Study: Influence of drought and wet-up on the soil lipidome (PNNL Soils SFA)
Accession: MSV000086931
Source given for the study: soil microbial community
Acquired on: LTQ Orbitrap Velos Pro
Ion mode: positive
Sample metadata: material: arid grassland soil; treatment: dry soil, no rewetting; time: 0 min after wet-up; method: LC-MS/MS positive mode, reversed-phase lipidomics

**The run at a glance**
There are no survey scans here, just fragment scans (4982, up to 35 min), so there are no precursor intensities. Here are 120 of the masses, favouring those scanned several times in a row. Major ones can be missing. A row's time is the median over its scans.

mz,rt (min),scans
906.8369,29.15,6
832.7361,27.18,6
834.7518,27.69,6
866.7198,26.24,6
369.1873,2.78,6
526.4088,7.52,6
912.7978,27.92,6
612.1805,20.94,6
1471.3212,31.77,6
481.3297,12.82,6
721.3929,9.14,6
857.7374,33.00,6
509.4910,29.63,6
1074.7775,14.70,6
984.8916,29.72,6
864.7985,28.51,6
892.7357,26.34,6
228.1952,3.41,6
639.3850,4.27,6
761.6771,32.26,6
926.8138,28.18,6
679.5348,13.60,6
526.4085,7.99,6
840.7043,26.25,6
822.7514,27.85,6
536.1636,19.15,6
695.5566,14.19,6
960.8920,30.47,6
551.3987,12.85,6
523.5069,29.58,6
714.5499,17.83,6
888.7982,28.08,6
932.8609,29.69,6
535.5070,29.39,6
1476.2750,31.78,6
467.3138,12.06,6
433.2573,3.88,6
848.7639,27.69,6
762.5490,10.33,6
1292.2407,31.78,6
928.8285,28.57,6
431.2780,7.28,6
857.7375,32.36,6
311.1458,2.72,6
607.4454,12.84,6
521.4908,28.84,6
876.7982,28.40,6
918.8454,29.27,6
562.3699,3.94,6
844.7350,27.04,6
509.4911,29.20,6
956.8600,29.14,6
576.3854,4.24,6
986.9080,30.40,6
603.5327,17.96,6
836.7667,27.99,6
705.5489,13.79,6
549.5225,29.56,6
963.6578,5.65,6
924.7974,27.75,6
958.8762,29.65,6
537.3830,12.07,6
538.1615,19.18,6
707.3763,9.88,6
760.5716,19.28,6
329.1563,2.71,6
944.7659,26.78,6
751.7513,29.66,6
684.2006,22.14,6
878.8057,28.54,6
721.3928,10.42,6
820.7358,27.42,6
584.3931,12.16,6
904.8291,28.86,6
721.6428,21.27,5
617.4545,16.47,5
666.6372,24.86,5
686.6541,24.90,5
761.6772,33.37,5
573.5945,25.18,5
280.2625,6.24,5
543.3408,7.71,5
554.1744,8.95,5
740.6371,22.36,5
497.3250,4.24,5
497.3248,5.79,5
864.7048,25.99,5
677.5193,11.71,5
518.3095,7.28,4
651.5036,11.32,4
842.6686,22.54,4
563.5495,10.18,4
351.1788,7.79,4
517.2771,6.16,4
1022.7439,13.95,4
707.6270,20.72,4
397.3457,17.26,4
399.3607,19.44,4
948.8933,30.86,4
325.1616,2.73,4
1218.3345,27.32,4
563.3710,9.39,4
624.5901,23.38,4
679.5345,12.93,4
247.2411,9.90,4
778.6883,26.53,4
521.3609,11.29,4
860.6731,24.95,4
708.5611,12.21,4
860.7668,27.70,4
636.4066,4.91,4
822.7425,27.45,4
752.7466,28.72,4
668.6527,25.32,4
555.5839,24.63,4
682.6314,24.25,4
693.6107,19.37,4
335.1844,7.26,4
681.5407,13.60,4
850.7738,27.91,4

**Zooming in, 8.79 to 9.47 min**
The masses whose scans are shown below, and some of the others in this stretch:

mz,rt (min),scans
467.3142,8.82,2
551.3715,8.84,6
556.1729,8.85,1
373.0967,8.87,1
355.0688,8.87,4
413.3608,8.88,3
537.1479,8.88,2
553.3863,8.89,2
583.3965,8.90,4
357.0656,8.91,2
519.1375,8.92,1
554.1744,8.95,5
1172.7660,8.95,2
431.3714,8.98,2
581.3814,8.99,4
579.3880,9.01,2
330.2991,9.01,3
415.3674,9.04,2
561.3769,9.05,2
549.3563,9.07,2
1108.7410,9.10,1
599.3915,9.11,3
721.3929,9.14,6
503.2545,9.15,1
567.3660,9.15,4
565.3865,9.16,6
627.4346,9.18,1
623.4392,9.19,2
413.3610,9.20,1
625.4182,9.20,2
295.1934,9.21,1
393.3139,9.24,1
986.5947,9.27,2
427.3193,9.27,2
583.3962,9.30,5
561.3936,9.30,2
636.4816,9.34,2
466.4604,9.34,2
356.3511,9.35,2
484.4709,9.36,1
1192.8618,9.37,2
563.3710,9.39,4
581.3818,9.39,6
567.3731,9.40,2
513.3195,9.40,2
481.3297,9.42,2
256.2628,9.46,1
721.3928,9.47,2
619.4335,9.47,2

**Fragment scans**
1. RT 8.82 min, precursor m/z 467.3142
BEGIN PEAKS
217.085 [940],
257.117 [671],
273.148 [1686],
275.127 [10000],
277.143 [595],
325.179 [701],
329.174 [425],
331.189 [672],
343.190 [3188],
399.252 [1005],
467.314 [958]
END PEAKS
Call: Ion C30H43O4+, likely [M+H]+ of C30H42O4; structure open. Estimated probability 0.77.
Chance of each structure for C30H42O4 [M+H]+: CC(C)=CCC1CC2(CC=C(C)C)C(=O)C(C(=O)C(C)C)(C(=O)C3=C2OC(C)(C)C=C3)C1(C)C (in silico) 0.12; CC(C)=CCC1CC2(C)C(=O)C(C(=O)C(C)C)(C(=O)C3=C2OC(C)(C)C=C3)C1(C)CC=C(C)C 0.04; not listed 0.84
Peaks: 217.085 = C13H13O3+; 257.117 = C16H17O3+; 273.148 = C17H21O3+; 275.127 = C16H19O4+; 277.143 = C16H21O4+; 325.179 = C21H25O3+; 329.174 = C20H25O4+; 331.189 = C20H27O4+; 343.190 = C21H27O4+; 399.252 = C25H35O4+; 467.314 = C30H43O4+ (precursor)

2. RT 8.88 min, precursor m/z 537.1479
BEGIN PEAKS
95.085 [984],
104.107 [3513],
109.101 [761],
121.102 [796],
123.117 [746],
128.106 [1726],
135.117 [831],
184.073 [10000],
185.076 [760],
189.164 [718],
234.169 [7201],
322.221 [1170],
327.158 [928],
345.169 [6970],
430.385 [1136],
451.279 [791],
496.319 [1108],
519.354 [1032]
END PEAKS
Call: Fragments with one fitting formula: 135.117 C10H15+, 123.117 C9H15+, 109.101 C8H13+, 104.107 C5H14NO+, 95.085 C7H11+. No confident formula. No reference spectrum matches.

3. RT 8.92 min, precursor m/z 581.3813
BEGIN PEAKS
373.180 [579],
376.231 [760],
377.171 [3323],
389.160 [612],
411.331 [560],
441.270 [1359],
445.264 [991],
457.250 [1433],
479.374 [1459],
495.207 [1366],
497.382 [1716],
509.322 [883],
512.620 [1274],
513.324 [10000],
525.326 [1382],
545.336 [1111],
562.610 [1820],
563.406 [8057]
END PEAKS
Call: Ion formula probably C36H53O6+. This scan alone may not settle the call. Much of the strong signal is not assigned to this ion.

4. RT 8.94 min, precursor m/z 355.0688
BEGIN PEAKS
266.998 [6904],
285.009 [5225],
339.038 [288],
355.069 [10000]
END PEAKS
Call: Likely siloxane background ion. Estimated probability 0.95.

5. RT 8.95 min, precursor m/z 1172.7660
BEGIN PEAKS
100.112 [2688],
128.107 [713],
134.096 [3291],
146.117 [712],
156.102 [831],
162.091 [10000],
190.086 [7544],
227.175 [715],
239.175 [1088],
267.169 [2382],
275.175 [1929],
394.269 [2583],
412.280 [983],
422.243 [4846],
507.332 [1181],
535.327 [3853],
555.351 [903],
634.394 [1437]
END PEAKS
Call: Fragments with one fitting formula: 156.102 C8H14NO2+, 146.117 C7H16NO2+, 134.096 C9H12N+, 128.107 C7H14NO+, 100.112 C6H14N+. No confident formula. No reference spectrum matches.

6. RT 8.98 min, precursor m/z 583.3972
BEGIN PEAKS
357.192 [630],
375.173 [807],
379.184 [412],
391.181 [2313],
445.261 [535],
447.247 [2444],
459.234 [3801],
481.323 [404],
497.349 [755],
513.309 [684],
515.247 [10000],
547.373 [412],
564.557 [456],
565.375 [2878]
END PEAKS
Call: Composition C36H55O6+; not identified further. This scan alone may not settle the call. Much of the strong signal is not assigned to this ion.

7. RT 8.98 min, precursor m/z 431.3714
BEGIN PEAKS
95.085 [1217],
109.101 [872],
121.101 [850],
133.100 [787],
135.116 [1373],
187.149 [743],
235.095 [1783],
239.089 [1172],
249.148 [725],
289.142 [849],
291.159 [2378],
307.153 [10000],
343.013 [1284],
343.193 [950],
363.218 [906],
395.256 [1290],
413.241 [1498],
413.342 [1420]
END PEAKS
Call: Ion formula probably C25H51O5+. Another ion of the same compound would help confirm this. Much of the strong signal is not assigned to this ion.

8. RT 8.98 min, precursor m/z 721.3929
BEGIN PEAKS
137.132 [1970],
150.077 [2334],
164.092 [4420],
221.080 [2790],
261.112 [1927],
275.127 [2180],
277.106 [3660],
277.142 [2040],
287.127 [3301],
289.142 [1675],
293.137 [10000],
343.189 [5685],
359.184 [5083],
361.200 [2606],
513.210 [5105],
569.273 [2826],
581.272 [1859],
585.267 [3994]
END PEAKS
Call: Formula candidates: C42H57O10+, score 0.63. Top candidate: [M+H]+ of C42H56O10. Assuming C42H57O10+: assigned product ions: 585.267 C32H41O10+, 581.272 C33H41O9+, 569.273 C32H41O9+, 513.210 C28H33O9+, 361.200 C21H29O5+, 359.184 C21H27O5+, 343.189 C21H27O4+, 293.137 C16H21O5+, 289.142 C17H21O4+, 287.127 C17H19O4+, 277.142 C16H21O4+, 277.106 C15H17O5+, 275.127 C16H19O4+, 261.112 C15H17O4+, 221.080 C12H13O4+, 137.132 C10H17+. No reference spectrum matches.

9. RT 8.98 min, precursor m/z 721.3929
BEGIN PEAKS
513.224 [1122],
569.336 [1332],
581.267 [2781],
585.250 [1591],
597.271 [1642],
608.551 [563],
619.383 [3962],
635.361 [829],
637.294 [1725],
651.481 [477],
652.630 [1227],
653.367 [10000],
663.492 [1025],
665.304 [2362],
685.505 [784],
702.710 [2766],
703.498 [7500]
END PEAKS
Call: Ion formula probably C43H53N4O6+.

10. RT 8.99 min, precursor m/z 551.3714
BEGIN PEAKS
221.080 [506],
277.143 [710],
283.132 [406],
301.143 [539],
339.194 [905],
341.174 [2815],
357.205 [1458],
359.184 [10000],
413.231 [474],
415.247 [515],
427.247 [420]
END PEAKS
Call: Ion C35H51O5+, likely [M+H]+ of C35H50O5; structure open. Estimated probability 0.75. Class: Prenol lipids.
Peaks: 221.080 = C12H13O4+; 277.143 = C16H21O4+; 283.132 = C18H19O3+; 301.143 = C18H21O4+; 339.194 = C22H27O3+; 341.174 = C21H25O4+; 357.205 = C22H29O4+; 359.184 = C21H27O5+; 413.231 = C25H33O5+; 415.247 = C25H35O5+; 427.247 = C26H35O5+

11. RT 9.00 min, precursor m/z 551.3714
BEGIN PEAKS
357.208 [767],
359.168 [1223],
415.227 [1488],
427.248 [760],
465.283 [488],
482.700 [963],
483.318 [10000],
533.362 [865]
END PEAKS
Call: Ion formula probably C35H51O5+. This scan alone may not settle the call. Much of the strong signal is not assigned to this ion.

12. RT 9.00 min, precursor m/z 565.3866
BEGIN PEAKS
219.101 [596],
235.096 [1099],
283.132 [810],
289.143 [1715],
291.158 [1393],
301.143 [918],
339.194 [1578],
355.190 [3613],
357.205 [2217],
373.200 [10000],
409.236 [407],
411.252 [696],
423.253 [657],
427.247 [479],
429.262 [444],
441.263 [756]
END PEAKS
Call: Ion formula probably C36H53O5+. Estimated probability 0.88. Class: Prenol lipids.
Peaks: 219.101 = C13H15O3+; 235.096 = C13H15O4+; 283.132 = C18H19O3+; 289.143 = C17H21O4+; 291.158 = C17H23O4+; 301.143 = C18H21O4+; 339.194 = C22H27O3+; 355.190 = C22H27O4+; 357.205 = C22H29O4+; 373.200 = C22H29O5+; 409.236 = C26H33O4+; 411.252 = C26H35O4+; 423.253 = C27H35O4+; 427.247 = C26H35O5+; 429.262 = C26H37O5+; 441.263 = C27H37O5+

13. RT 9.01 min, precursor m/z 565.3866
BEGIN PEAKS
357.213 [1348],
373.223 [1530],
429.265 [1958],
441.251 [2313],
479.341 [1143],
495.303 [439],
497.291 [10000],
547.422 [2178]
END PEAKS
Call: Ion formula probably C36H53O5+. This scan alone may not settle the call. Much of the strong signal is not assigned to this ion.

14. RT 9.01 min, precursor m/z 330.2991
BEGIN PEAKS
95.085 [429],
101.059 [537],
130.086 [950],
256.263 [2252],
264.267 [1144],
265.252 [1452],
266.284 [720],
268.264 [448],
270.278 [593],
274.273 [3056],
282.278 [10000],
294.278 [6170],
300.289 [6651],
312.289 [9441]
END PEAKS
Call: Ion C19H40NO3+, likely [M+H]+ of C19H39NO3; structure open. Estimated probability 0.86.
Peaks: 95.085 = C7H11+; 101.059 = C5H9O2+; 130.086 = C6H12NO2+; 256.263 = C16H34NO+; 264.267 = C18H34N+; 265.252 = C18H33O+; 266.284 = C18H36N+; 268.264 = C17H34NO+; 270.278 = C17H36NO+; 274.273 = C16H36NO2+; 282.278 = C18H36NO+; 294.278 = C19H36NO+; 300.289 = C18H38NO2+; 312.289 = C19H38NO2+

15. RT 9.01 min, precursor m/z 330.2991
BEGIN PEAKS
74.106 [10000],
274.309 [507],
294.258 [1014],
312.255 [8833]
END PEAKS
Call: Ion formula probably C19H40NO3+. Much of the strong signal is not assigned to this ion.

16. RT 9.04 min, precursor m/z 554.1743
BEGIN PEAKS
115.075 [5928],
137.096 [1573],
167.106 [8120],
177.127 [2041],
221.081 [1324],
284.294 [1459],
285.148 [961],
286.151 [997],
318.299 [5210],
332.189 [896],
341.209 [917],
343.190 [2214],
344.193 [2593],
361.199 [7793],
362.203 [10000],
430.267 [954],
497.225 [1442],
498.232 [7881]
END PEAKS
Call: Fragments with one fitting formula: 137.096 C9H13O+, 115.075 C6H11O2+. No confident formula. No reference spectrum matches.

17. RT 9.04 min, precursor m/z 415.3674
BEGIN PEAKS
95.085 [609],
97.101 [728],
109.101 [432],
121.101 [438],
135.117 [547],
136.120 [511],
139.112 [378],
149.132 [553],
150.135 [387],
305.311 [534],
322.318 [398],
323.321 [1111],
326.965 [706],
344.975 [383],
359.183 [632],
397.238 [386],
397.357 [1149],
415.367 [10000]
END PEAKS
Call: Ion formula probably C25H49O4+. What was isolated is the M+2 isotope of that ion.

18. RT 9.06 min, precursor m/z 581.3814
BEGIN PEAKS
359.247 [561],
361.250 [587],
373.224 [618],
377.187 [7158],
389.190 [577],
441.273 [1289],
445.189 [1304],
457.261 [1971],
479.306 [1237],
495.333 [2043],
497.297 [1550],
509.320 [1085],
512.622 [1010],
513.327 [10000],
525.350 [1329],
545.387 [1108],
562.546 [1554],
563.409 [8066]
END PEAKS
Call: Ion formula probably C36H53O6+. This scan alone may not settle the call. Much of the strong signal is not assigned to this ion.

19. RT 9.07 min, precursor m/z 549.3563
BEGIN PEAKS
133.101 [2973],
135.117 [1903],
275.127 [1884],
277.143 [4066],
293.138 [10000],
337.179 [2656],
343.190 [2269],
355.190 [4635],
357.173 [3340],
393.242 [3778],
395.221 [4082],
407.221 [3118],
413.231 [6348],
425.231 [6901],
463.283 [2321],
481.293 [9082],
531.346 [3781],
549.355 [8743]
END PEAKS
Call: Ion formula probably C36H45N4O+. This scan alone may not settle the call. Estimated probability 0.76.
Peaks: 133.101 = C10H13+; 135.117 = C10H15+; 275.127 = C17H15N4+; 277.143 = C17H17N4+; 293.138 = C17H17N4O+; 343.190 = C22H23N4+; 355.190 = C23H23N4+; 395.221 = C26H27N4+; 407.221 = C27H27N4+; 413.231 = C26H29N4O+; 425.231 = C27H29N4O+; 463.283 = C31H35N4+; 481.293 = C31H37N4O+; 531.346 = C36H43N4+; 549.355 = C36H45N4O+ (precursor)

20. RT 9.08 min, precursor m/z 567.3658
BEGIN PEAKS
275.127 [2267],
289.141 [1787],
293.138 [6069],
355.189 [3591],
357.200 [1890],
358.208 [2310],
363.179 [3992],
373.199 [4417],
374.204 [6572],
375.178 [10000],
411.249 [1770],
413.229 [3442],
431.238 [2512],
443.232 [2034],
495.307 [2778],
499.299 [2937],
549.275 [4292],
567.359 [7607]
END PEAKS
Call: No confident formula. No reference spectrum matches.

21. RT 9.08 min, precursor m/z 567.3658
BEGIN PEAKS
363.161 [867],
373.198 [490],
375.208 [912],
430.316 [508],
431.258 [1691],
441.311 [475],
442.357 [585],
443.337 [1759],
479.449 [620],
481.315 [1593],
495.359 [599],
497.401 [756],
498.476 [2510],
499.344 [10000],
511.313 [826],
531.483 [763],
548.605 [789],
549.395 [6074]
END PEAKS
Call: Ion formula probably C35H51O6+. This scan alone may not settle the call.

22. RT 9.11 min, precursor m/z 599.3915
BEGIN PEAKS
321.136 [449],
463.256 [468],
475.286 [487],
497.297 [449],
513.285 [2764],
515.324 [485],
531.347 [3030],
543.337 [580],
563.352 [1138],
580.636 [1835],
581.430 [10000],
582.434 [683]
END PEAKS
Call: Ion formula probably C36H55O7+. Much of the strong signal is not assigned to this ion.

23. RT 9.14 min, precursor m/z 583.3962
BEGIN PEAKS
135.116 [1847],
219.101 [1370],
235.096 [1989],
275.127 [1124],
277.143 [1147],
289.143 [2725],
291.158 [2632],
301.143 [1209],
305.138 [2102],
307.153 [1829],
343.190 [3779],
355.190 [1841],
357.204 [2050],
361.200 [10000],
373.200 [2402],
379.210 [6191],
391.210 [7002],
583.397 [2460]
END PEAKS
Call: Ion C36H55O6+, likely [M+H]+ of C36H54O6; structure open. Estimated probability 0.88.
Peaks: 135.116 = C10H15+; 219.101 = C13H15O3+; 235.096 = C13H15O4+; 275.127 = C16H19O4+; 277.143 = C16H21O4+; 289.143 = C17H21O4+; 291.158 = C17H23O4+; 301.143 = C18H21O4+; 305.138 = C17H21O5+; 307.153 = C17H23O5+; 343.190 = C21H27O4+; 355.190 = C22H27O4+; 357.204 = C22H29O4+; 361.200 = C21H29O5+; 373.200 = C22H29O5+; 379.210 = C21H31O6+; 391.210 = C22H31O6+; 583.397 = C36H55O6+ (precursor)

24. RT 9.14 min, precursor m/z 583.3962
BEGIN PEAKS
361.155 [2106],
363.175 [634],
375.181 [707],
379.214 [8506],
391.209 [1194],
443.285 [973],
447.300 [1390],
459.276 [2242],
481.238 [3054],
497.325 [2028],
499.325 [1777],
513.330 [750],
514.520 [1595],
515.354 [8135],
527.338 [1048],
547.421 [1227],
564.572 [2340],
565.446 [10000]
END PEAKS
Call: Composition C36H55O6+; not identified further. This scan alone may not settle the call.

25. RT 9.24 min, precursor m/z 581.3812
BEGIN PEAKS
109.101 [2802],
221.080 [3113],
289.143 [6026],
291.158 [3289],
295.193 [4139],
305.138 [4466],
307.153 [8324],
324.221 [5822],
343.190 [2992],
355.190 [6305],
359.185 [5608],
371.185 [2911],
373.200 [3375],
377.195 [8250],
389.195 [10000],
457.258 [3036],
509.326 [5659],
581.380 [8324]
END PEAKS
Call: Ion formula probably C36H53O6+. Estimated probability 0.88.
Peaks: 109.101 = C8H13+; 221.080 = C12H13O4+; 289.143 = C17H21O4+; 291.158 = C17H23O4+; 305.138 = C17H21O5+; 307.153 = C17H23O5+; 343.190 = C21H27O4+; 355.190 = C22H27O4+; 359.185 = C21H27O5+; 371.185 = C22H27O5+; 373.200 = C22H29O5+; 377.195 = C21H29O6+; 389.195 = C22H29O6+; 457.258 = C27H37O6+; 509.326 = C32H45O5+; 581.380 = C36H53O6+ (precursor)

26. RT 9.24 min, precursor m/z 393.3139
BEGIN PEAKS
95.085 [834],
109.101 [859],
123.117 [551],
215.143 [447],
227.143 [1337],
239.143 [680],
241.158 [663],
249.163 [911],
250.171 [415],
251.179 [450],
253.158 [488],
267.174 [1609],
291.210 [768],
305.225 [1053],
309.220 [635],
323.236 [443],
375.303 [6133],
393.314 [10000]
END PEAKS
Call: Composition C28H41O+; not identified further. Estimated probability 1.00.
Peaks: 95.085 = C7H11+; 109.101 = C8H13+; 123.117 = C9H15+; 215.143 = C15H19O+; 227.143 = C16H19O+; 239.143 = C17H19O+; 241.158 = C17H21O+; 249.163 = C19H21+; 251.179 = C19H23+; 253.158 = C18H21O+; 267.174 = C19H23O+; 291.210 = C22H27+; 305.225 = C23H29+; 309.220 = C22H29O+; 323.236 = C23H31O+; 375.303 = C28H39+; 393.314 = C28H41O+ (precursor)

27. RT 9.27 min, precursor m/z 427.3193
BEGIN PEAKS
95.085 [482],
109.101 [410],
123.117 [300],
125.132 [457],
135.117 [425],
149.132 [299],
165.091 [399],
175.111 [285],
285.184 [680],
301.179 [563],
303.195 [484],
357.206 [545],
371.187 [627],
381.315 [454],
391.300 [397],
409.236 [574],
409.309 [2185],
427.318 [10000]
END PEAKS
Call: Composition C28H43O3+; not identified further. Estimated probability 0.99.
Peaks: 95.085 = C7H11+; 109.101 = C8H13+; 123.117 = C9H15+; 125.132 = C9H17+; 135.117 = C10H15+; 149.132 = C11H17+; 165.091 = C10H13O2+; 175.111 = C12H15O+; 285.184 = C19H25O2+; 301.179 = C19H25O3+; 303.195 = C19H27O3+; 381.315 = C27H41O+; 391.300 = C28H39O+; 409.309 = C28H41O2+; 427.318 = C28H43O3+ (precursor)

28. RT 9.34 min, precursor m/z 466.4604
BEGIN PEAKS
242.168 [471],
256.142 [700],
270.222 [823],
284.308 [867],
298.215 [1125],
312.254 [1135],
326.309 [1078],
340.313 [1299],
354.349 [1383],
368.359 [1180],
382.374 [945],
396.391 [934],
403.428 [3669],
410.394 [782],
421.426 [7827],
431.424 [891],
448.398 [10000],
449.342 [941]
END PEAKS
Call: Ion formula probably C30H60NO2+. This scan alone may not settle the call. Much of the strong signal is not assigned to this ion.

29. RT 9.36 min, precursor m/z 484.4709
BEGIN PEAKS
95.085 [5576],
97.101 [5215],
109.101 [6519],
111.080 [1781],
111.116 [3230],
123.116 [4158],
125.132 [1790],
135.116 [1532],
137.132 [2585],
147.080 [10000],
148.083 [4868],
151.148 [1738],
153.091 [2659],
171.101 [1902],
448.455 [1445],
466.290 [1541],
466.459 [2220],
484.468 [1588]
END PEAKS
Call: Ion formula probably C30H62NO3+. Another ion of the same compound would help confirm this. Estimated probability 0.78.
Peaks: 95.085 = C7H11+; 97.101 = C7H13+; 109.101 = C8H13+; 111.080 = C7H11O+; 111.116 = C8H15+; 123.116 = C9H15+; 125.132 = C9H17+; 135.116 = C10H15+; 137.132 = C10H17+; 151.148 = C11H19+; 153.091 = C9H13O2+; 171.101 = C9H15O3+; 466.459 = C30H60NO2+; 484.468 = C30H62NO3+ (precursor)

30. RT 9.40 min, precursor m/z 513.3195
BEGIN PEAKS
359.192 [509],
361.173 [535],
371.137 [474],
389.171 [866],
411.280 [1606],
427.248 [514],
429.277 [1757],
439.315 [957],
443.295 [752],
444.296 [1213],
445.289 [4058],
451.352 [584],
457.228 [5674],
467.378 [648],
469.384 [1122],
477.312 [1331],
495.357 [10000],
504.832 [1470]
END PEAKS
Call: Composition C31H45O6+; not identified further. This scan alone may not settle the call. Much of the strong signal is not assigned to this ion.

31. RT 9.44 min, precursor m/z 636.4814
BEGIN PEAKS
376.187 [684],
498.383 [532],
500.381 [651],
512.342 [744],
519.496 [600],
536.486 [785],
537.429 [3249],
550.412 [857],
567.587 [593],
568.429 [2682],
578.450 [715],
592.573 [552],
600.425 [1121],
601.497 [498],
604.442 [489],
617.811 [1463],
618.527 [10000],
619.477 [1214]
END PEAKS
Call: Ion formula probably C37H66NO7+.

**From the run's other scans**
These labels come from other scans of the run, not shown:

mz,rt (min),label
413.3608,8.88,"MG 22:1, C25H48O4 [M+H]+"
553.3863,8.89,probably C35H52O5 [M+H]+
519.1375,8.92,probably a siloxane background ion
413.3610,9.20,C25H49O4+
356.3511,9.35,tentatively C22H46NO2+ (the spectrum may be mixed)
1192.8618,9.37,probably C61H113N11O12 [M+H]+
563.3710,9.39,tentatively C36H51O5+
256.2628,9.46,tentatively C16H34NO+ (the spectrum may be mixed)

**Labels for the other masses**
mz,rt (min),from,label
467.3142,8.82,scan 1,probably C30H42O4 [M+H]+
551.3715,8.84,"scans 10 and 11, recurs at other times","probably C35H50O5 [M+H]+ (perhaps background, or a peak's tail)"
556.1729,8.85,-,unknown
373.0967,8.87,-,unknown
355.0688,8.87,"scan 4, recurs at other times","probably a siloxane background ion (perhaps background, or a peak's tail)"
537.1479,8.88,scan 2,unknown
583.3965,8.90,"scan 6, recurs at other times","probably C36H55O6+ (the spectrum may be mixed) (perhaps background, or a peak's tail)"
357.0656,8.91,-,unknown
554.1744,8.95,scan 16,unknown
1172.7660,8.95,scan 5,unknown
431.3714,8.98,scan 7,tentatively C25H51O5+ (the spectrum may be mixed)
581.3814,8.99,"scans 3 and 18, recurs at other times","tentatively C36H53O6+ (the spectrum may be mixed) (perhaps background, or a peak's tail)"
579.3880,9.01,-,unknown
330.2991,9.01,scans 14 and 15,probably C19H39NO3 [M+H]+
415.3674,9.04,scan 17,perhaps an isotope peak of C25H49O4+
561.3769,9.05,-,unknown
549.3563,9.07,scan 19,tentatively C36H45N4O+
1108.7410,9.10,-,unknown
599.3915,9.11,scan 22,tentatively C36H55O7+ (the spectrum may be mixed)
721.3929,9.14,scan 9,tentatively C43H53N4O6+
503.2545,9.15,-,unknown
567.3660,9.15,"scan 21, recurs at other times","tentatively C35H51O6+ (perhaps background, or a peak's tail)"
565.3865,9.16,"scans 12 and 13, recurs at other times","tentatively C36H53O5+ (perhaps background, or a peak's tail)"
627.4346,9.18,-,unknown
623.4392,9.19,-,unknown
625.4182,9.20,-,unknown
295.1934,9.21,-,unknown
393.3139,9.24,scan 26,C28H41O+
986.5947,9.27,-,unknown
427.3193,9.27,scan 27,C28H43O3+
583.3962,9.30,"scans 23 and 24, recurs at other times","probably C36H54O6 [M+H]+ (perhaps background, or a peak's tail)"
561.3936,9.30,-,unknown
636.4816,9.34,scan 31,tentatively C37H66NO7+
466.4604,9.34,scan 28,tentatively C30H60NO2+ (the spectrum may be mixed)
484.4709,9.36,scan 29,tentatively C30H62NO3+
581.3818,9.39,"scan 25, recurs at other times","tentatively C36H53O6+ (perhaps background, or a peak's tail)"
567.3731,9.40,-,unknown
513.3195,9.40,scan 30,probably C31H45O6+ (the spectrum may be mixed)
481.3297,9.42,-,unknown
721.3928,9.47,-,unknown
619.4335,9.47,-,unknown